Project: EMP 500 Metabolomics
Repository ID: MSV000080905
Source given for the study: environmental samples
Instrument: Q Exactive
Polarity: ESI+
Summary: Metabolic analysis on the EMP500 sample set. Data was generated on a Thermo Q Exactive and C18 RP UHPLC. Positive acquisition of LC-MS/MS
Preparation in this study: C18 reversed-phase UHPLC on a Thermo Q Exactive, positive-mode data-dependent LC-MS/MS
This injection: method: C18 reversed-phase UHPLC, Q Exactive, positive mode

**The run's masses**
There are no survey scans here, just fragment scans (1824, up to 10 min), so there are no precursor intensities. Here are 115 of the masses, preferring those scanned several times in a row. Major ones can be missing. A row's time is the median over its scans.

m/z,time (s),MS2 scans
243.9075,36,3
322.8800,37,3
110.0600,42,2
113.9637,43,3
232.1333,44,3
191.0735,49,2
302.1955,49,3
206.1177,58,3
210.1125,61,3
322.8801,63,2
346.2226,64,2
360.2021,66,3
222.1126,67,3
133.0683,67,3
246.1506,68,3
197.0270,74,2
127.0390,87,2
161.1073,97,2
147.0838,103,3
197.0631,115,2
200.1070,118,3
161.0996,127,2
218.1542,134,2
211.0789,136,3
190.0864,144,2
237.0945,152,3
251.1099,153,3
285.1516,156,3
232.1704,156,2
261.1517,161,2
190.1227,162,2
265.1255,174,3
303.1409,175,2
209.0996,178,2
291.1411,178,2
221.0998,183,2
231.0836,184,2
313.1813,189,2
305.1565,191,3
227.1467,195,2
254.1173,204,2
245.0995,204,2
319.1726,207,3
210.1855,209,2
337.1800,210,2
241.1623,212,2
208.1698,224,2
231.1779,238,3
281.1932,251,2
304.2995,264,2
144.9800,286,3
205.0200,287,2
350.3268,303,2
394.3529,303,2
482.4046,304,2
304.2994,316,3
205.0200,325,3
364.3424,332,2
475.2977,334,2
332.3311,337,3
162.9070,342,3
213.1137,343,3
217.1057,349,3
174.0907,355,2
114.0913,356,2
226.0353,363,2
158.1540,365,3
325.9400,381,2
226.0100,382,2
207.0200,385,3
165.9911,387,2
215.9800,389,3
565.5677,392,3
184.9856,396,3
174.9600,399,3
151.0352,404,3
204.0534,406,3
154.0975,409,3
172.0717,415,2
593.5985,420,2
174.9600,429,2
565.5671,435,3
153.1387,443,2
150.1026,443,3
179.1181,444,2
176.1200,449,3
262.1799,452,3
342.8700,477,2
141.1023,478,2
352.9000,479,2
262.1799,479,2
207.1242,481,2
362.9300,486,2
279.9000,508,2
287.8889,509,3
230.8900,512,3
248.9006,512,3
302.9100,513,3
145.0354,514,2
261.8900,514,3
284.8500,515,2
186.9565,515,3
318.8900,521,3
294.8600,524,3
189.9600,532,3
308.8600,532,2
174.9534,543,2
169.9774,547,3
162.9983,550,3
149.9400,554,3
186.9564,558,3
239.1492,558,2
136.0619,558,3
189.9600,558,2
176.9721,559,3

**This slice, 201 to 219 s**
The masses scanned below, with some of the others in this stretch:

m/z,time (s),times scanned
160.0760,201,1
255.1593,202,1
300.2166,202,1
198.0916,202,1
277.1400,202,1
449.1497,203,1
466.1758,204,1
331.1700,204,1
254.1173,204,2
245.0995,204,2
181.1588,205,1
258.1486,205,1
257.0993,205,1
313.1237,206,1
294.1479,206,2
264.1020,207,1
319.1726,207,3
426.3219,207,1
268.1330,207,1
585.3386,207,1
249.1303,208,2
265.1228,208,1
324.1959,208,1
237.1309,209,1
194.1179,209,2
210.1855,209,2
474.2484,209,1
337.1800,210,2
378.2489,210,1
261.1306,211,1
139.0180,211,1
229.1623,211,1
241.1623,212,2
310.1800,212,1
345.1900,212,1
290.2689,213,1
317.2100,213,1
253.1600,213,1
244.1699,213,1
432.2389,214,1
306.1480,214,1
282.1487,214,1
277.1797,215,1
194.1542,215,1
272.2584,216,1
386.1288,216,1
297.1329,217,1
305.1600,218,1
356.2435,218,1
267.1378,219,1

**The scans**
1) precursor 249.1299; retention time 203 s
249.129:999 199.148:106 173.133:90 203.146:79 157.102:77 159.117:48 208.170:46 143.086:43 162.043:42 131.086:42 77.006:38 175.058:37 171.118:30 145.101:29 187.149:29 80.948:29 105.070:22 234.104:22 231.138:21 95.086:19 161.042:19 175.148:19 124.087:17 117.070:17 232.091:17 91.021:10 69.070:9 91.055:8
Ion formula probably C13H22NaOS+. This ion alone may not settle the call.

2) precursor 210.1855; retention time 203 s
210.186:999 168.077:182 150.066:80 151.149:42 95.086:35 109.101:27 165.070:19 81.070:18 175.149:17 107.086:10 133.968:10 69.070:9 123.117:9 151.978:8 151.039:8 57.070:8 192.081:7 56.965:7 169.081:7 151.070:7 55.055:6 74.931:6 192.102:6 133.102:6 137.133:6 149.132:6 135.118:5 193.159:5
Composition C13H24NO+; not identified further.

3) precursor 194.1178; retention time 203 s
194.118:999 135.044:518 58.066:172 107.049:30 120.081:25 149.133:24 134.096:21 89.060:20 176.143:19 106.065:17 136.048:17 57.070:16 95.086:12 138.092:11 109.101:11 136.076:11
Likely formula C11H16NO2 ([M]+, ion C11H16NO2+). Confidence 0.86.
Assigned peaks:
- 194.118: C11H16NO2+ (precursor)
- 135.044: C8H7O2+
- 134.096: C9H12N+
- 120.081: C8H10N+
- 107.049: C7H7O+
- 58.066: C3H8N+
Possible structures for C11H16NO2 [M]+ (probability):
- (4-carboxyphenyl)methyl-trimethylazanium, C[N+](C)(C)Cc1ccc(C(=O)O)cc1 57%
- (3-carboxyphenyl)methyl-trimethylazanium, C[N+](C)(C)Cc1cccc(C(=O)O)c1 6%
- something else 37%

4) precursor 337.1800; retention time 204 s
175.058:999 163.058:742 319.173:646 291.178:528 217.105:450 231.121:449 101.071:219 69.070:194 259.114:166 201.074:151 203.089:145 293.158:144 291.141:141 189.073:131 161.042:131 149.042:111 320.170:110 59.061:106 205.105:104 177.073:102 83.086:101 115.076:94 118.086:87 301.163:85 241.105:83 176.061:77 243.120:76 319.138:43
By mass alone: 118.086 C5H12NO2+, 101.071 C4H9N2O+, 83.086 C6H11+, 69.070 C5H9+, 59.061 C2H7N2+.

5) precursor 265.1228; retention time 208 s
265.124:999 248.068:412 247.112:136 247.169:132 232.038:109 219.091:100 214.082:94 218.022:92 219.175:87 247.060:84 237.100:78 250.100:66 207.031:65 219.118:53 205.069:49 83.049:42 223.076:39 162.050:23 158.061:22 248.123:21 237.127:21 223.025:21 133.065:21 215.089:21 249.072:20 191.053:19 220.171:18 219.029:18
Ion formula probably C18H17O2+.

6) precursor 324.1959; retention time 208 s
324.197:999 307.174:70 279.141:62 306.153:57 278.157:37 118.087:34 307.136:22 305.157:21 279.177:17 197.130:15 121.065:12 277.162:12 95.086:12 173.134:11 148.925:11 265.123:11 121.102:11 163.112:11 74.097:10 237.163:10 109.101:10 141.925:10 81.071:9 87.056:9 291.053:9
Composition C21H26NO2+; not identified further. A better scan would help confirm this.

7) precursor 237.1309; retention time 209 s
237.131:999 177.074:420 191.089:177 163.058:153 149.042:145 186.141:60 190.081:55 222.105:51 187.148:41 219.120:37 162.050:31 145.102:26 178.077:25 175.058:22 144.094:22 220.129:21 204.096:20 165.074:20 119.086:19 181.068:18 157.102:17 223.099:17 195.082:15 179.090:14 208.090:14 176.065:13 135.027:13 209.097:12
Composition C14H21OS+; not identified further. Confidence 0.99.
Assigned peaks:
- 237.131: C14H21OS+ (precursor)
- 219.120: C14H19S+
- 191.089: C12H15S+
- 190.081: C12H14S+•
- 187.148: C14H19+
- 186.141: C14H18+•
- 181.068: C10H13OS+
- 177.074: C11H13S+
- 175.058: C11H11S+
- 165.074: C10H13S+
- 163.058: C10H11S+
- 149.042: C9H9S+
- 145.102: C11H13+
- 119.086: C9H11+

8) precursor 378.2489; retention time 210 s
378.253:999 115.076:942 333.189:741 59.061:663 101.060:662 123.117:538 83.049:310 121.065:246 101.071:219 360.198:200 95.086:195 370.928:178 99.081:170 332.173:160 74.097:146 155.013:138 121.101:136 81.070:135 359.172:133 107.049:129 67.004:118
Likely formula C18H32O7 ([M+NH4]+, ion C18H36NO7+). A better scan would help confirm this. Confidence 0.92.
Assigned peaks:
- 378.253: C18H36NO7+ (precursor)
- 123.117: C9H15+
- 121.101: C9H13+
- 121.065: C8H9O+
- 115.076: C6H11O2+
- 107.049: C7H7O+
- 101.060: C5H9O2+
- 99.081: C6H11O+
- 95.086: C7H11+
- 83.049: C5H7O+
- 81.070: C6H9+

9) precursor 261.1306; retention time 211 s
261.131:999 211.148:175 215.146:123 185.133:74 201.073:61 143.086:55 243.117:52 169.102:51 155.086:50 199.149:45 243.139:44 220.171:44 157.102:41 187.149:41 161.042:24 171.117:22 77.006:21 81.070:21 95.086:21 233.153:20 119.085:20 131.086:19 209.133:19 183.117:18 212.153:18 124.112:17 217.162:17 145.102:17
Ion formula probably C16H21OS+. A better scan would help confirm this. Confidence 0.70.
Assigned peaks:
- 261.131: C16H21OS+ (precursor)
- 211.148: C16H19+
- 209.133: C16H17+
- 201.073: C13H13S+
- 199.149: C15H19+
- 187.149: C14H19+
- 185.133: C14H17+
- 183.117: C14H15+
- 171.117: C13H15+
- 169.102: C13H13+
- 161.042: C10H9S+
- 157.102: C12H13+
- 155.086: C12H11+
- 145.102: C11H13+
- 143.086: C11H11+
- 131.086: C10H11+
- 119.085: C9H11+
- 95.086: C7H11+
- 81.070: C6H9+
- 77.006: C2H5OS+

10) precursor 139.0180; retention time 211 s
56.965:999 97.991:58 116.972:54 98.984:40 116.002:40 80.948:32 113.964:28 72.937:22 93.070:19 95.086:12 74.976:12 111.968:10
Reads as inorganic or metal-containing ion. Confidence 0.80.

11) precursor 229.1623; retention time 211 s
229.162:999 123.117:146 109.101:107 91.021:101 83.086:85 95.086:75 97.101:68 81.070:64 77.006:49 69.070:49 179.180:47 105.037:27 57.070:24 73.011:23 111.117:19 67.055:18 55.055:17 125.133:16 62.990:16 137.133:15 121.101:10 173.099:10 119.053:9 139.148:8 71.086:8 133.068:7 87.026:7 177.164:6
Likely formula C13H24OS ([M+H]+, ion C13H25OS+). Confidence 0.81.
Assigned peaks:
- 229.162: C13H25OS+ (precursor)
- 179.180: C13H23+
- 139.148: C10H19+
- 137.133: C10H17+
- 133.068: C6H13OS+
- 125.133: C9H17+
- 123.117: C9H15+
- 121.101: C9H13+
- 119.053: C5H11OS+
- 111.117: C8H15+
- 109.101: C8H13+
- 105.037: C4H9OS+
- 97.101: C7H13+
- 95.086: C7H11+
- 91.021: C3H7OS+
- 87.026: C4H7S+
- 83.086: C6H11+
- 81.070: C6H9+
- 77.006: C2H5OS+
- 73.011: C3H5S+
- 71.086: C5H11+
- 69.070: C5H9+
- 67.055: C5H7+
- 62.990: CH3OS+
- 57.070: C4H9+
- 55.055: C4H7+

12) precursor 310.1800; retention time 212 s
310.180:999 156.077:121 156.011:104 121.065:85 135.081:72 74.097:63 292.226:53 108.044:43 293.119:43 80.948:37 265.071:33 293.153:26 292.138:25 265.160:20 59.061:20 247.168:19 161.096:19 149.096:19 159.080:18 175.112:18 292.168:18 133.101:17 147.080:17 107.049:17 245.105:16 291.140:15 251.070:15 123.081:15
Ion formula probably C20H24NO2+.

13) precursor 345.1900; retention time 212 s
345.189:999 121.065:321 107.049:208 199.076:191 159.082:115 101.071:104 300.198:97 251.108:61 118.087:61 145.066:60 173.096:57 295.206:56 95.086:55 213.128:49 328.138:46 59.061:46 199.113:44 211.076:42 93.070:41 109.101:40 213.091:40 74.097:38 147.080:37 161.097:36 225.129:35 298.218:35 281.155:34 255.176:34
By mass alone: 118.087 C5H12NO2+, 109.101 C8H13+, 101.071 C4H9N2O+, 95.086 C7H11+, 93.070 C7H9+, 74.097 C4H12N+, 59.061 C2H7N2+.

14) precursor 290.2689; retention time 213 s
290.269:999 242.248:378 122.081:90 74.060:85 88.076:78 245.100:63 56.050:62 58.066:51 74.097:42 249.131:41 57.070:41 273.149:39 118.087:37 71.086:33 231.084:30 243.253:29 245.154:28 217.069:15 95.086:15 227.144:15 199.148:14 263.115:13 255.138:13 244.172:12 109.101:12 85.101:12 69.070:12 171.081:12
Likely formula C16H35NO3 ([M+H]+, ion C16H36NO3+). Confidence 0.85. Likely class: Organonitrogen compounds.
Assigned peaks:
- 290.269: C16H36NO3+ (precursor)
- 242.248: C15H32NO+
- 122.081: C4H12NO3+
- 118.087: C5H12NO2+
- 88.076: C4H10NO+
- 74.097: C4H12N+
- 74.060: C3H8NO+
- 71.086: C5H11+
- 58.066: C3H8N+
- 57.070: C4H9+
- 56.050: C3H6N+
Possible structures for C16H35NO3 [M+H]+ (probability):
- N,N-bis(2-hydroxyethyl)dodecan-1-amine oxide, CCCCCCCCCCCC[N+]([O-])(CCO)CCO 49%
- something else 51%

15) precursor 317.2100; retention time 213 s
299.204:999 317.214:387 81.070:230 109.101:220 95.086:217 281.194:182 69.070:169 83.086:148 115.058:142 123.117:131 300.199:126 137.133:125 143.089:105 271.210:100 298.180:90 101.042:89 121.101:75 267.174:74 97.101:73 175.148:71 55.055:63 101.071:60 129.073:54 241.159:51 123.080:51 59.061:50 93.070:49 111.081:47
Ion formula probably C20H29O3+.

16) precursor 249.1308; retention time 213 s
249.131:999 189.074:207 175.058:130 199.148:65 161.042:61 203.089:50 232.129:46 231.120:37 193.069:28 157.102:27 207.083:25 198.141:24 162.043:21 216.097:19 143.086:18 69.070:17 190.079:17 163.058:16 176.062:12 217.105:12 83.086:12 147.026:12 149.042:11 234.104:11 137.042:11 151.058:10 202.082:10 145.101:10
Composition C15H21OS+; not identified further. Confidence 0.99.
Assigned peaks:
- 249.131: C15H21OS+ (precursor)
- 232.129: C15H20S+•
- 231.120: C15H19S+
- 217.105: C14H17S+
- 203.089: C13H15S+
- 199.148: C15H19+
- 198.141: C15H18+•
- 193.069: C11H13OS+
- 189.074: C12H13S+
- 175.058: C11H11S+
- 163.058: C10H11S+
- 161.042: C10H9S+
- 157.102: C12H13+
- 151.058: C9H11S+
- 149.042: C9H9S+
- 147.026: C9H7S+
- 145.101: C11H13+
- 143.086: C11H11+
- 137.042: C8H9S+
- 83.086: C6H11+
- 69.070: C5H9+

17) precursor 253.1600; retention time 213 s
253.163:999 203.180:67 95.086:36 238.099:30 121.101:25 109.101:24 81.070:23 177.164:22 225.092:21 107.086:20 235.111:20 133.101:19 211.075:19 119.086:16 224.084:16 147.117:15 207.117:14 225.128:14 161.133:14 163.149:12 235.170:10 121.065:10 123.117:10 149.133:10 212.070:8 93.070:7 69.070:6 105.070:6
Precursor loses C2H4 to 225.128. By mass alone: 161.133 C12H17+, 147.117 C11H15+, 133.101 C10H13+, 121.101 C9H13+, 121.065 C8H9O+, 119.086 C9H11+, 109.101 C8H13+, 107.086 C8H11+, 105.070 C8H9+, 95.086 C7H11+, 93.070 C7H9+, 81.070 C6H9+, 69.070 C5H9+.

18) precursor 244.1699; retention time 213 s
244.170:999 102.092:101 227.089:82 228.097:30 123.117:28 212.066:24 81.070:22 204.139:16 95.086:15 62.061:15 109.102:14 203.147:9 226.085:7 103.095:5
Likely formula C16H21NO ([M+H]+, ion C16H22NO+). A better scan would help confirm this. Confidence 0.76.
Assigned peaks:
- 244.170: C16H22NO+ (precursor)
- 204.139: C13H18NO+
- 123.117: C9H15+
- 109.102: C8H13+
- 102.092: C5H12NO+
- 95.086: C7H11+
- 81.070: C6H9+
- 62.061: C2H8NO+

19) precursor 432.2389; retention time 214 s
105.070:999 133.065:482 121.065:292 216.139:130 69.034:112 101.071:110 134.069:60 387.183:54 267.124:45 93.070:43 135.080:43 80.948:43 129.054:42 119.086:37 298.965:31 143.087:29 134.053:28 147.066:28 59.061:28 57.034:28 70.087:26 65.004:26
Likely formula C24H30O6 ([M+NH4]+, ion C24H34NO6+). Confidence 0.84.
Assigned peaks:
- 267.124: C14H19O5+
- 216.139: C14H18NO+
- 135.080: C9H11O+
- 133.065: C9H9O+
- 129.054: C6H9O3+
- 121.065: C8H9O+
- 105.070: C8H9+
- 93.070: C7H9+
- 69.034: C4H5O+
Possible structures for C24H30O6 [M+NH4]+ (probability):
- Dimethyldibenzylidene sorbitol, Cc1ccc(C2OC3COC(c4ccc(C)c(C)c4)OC3C(C(O)CO)O2)cc1C 10%
- Cc1ccc(C2OC3COC(c4ccc(C(C)C)cc4)OC3C(C(O)CO)O2)cc1 (in silico) 8%
- Cc1ccc(C2OC3COC(c4ccc(C)cc4C)OC3C(C(O)CO)O2)c(C)c1 5%
- CCc1ccc(C2OC3COC(c4ccc(CC)cc4)OC3C(C(O)CO)O2)cc1 4%
- something else 73%

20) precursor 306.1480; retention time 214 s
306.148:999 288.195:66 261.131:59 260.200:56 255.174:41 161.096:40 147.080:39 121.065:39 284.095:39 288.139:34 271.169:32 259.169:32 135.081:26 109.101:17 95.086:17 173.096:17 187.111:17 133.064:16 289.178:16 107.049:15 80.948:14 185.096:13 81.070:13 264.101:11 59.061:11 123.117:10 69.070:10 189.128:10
Ion formula probably C20H20NO2+. May be an in-source fragment.

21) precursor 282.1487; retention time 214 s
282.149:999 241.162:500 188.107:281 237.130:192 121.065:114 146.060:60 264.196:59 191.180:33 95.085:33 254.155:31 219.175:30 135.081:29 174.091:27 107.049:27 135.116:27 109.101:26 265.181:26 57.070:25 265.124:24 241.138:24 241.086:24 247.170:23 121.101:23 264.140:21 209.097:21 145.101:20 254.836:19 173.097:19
Ion formula probably C18H20NO2+.

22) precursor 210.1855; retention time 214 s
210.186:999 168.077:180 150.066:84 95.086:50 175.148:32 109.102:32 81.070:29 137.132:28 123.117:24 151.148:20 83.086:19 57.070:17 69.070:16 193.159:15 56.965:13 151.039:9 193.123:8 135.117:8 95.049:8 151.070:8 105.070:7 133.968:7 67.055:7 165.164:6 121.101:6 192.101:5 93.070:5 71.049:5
Composition C13H24NO+; not identified further.

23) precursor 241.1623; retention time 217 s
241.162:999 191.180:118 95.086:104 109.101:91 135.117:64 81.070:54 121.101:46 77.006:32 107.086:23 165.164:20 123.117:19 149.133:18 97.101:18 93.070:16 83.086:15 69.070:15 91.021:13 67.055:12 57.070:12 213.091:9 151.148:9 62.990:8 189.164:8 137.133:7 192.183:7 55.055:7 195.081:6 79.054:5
Likely formula C14H24OS ([M+H]+, ion C14H25OS+). Confidence 0.88.
Assigned peaks:
- 241.162: C14H25OS+ (precursor)
- 191.180: C14H23+
- 189.164: C14H21+
- 165.164: C12H21+
- 151.148: C11H19+
- 149.133: C11H17+
- 137.133: C10H17+
- 135.117: C10H15+
- 123.117: C9H15+
- 121.101: C9H13+
- 109.101: C8H13+
- 107.086: C8H11+
- 97.101: C7H13+
- 95.086: C7H11+
- 93.070: C7H9+
- 91.021: C3H7OS+
- 83.086: C6H11+
- 81.070: C6H9+
- 79.054: C6H7+
- 77.006: C2H5OS+
- 69.070: C5H9+
- 67.055: C5H7+
- 62.990: CH3OS+
- 57.070: C4H9+
- 55.055: C4H7+

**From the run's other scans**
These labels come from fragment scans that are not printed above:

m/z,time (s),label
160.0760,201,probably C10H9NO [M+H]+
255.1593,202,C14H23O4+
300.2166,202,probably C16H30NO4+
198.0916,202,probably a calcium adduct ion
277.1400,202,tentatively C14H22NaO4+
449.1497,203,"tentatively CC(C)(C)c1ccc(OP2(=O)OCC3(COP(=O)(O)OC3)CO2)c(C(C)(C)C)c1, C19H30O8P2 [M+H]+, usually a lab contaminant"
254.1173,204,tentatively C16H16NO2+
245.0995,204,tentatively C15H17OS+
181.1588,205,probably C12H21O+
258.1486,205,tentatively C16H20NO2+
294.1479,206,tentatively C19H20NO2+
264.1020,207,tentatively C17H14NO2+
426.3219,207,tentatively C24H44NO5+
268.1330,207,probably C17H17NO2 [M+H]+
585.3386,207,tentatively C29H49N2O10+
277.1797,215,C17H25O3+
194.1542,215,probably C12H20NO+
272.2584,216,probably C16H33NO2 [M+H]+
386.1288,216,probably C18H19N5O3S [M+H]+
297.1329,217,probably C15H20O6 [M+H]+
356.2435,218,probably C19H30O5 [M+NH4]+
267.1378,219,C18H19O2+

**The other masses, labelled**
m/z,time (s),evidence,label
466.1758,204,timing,"probably [M+NH4]+ of the molecule that gives 449.1497 (C19H30O8P2), usually a lab contaminant"
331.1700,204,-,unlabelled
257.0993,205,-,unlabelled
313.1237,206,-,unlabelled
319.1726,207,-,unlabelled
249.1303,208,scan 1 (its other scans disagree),tentatively C13H22NaOS+
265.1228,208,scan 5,tentatively C18H17O2+
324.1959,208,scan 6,probably C21H26NO2+
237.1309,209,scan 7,C14H21OS+
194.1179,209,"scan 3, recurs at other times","probably C11H16NO2 [M]+ (perhaps background, or a peak's tail)"
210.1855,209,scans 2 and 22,probably C13H24NO+
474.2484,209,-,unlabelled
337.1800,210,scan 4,unlabelled
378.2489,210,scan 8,probably C18H32O7 [M+NH4]+
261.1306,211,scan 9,tentatively C16H21OS+
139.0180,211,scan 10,probably an inorganic or metal-containing ion
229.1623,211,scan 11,probably C13H24OS [M+H]+
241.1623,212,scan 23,probably C14H24OS [M+H]+
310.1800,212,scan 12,tentatively C20H24NO2+
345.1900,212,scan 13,unlabelled
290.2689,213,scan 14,probably C16H35NO3 [M+H]+
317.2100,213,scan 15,tentatively C20H29O3+
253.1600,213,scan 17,unlabelled
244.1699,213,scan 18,probably C16H21NO [M+H]+
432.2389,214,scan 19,probably C24H30O6 [M+NH4]+
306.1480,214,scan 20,tentatively C20H20NO2+
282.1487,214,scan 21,tentatively C18H20NO2+
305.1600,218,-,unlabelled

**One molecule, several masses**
- At 203 s, 2 masses probably come from one molecule, tentatively CC(C)(C)c1ccc(OP2(=O)OCC3(COP(=O)(O)OC3)CO2)c(C(C)(C)C)c1 (C19H30O8P2), usually a lab contaminant: 449.1497 [M+H]+ and 466.1758 [M+NH4]+.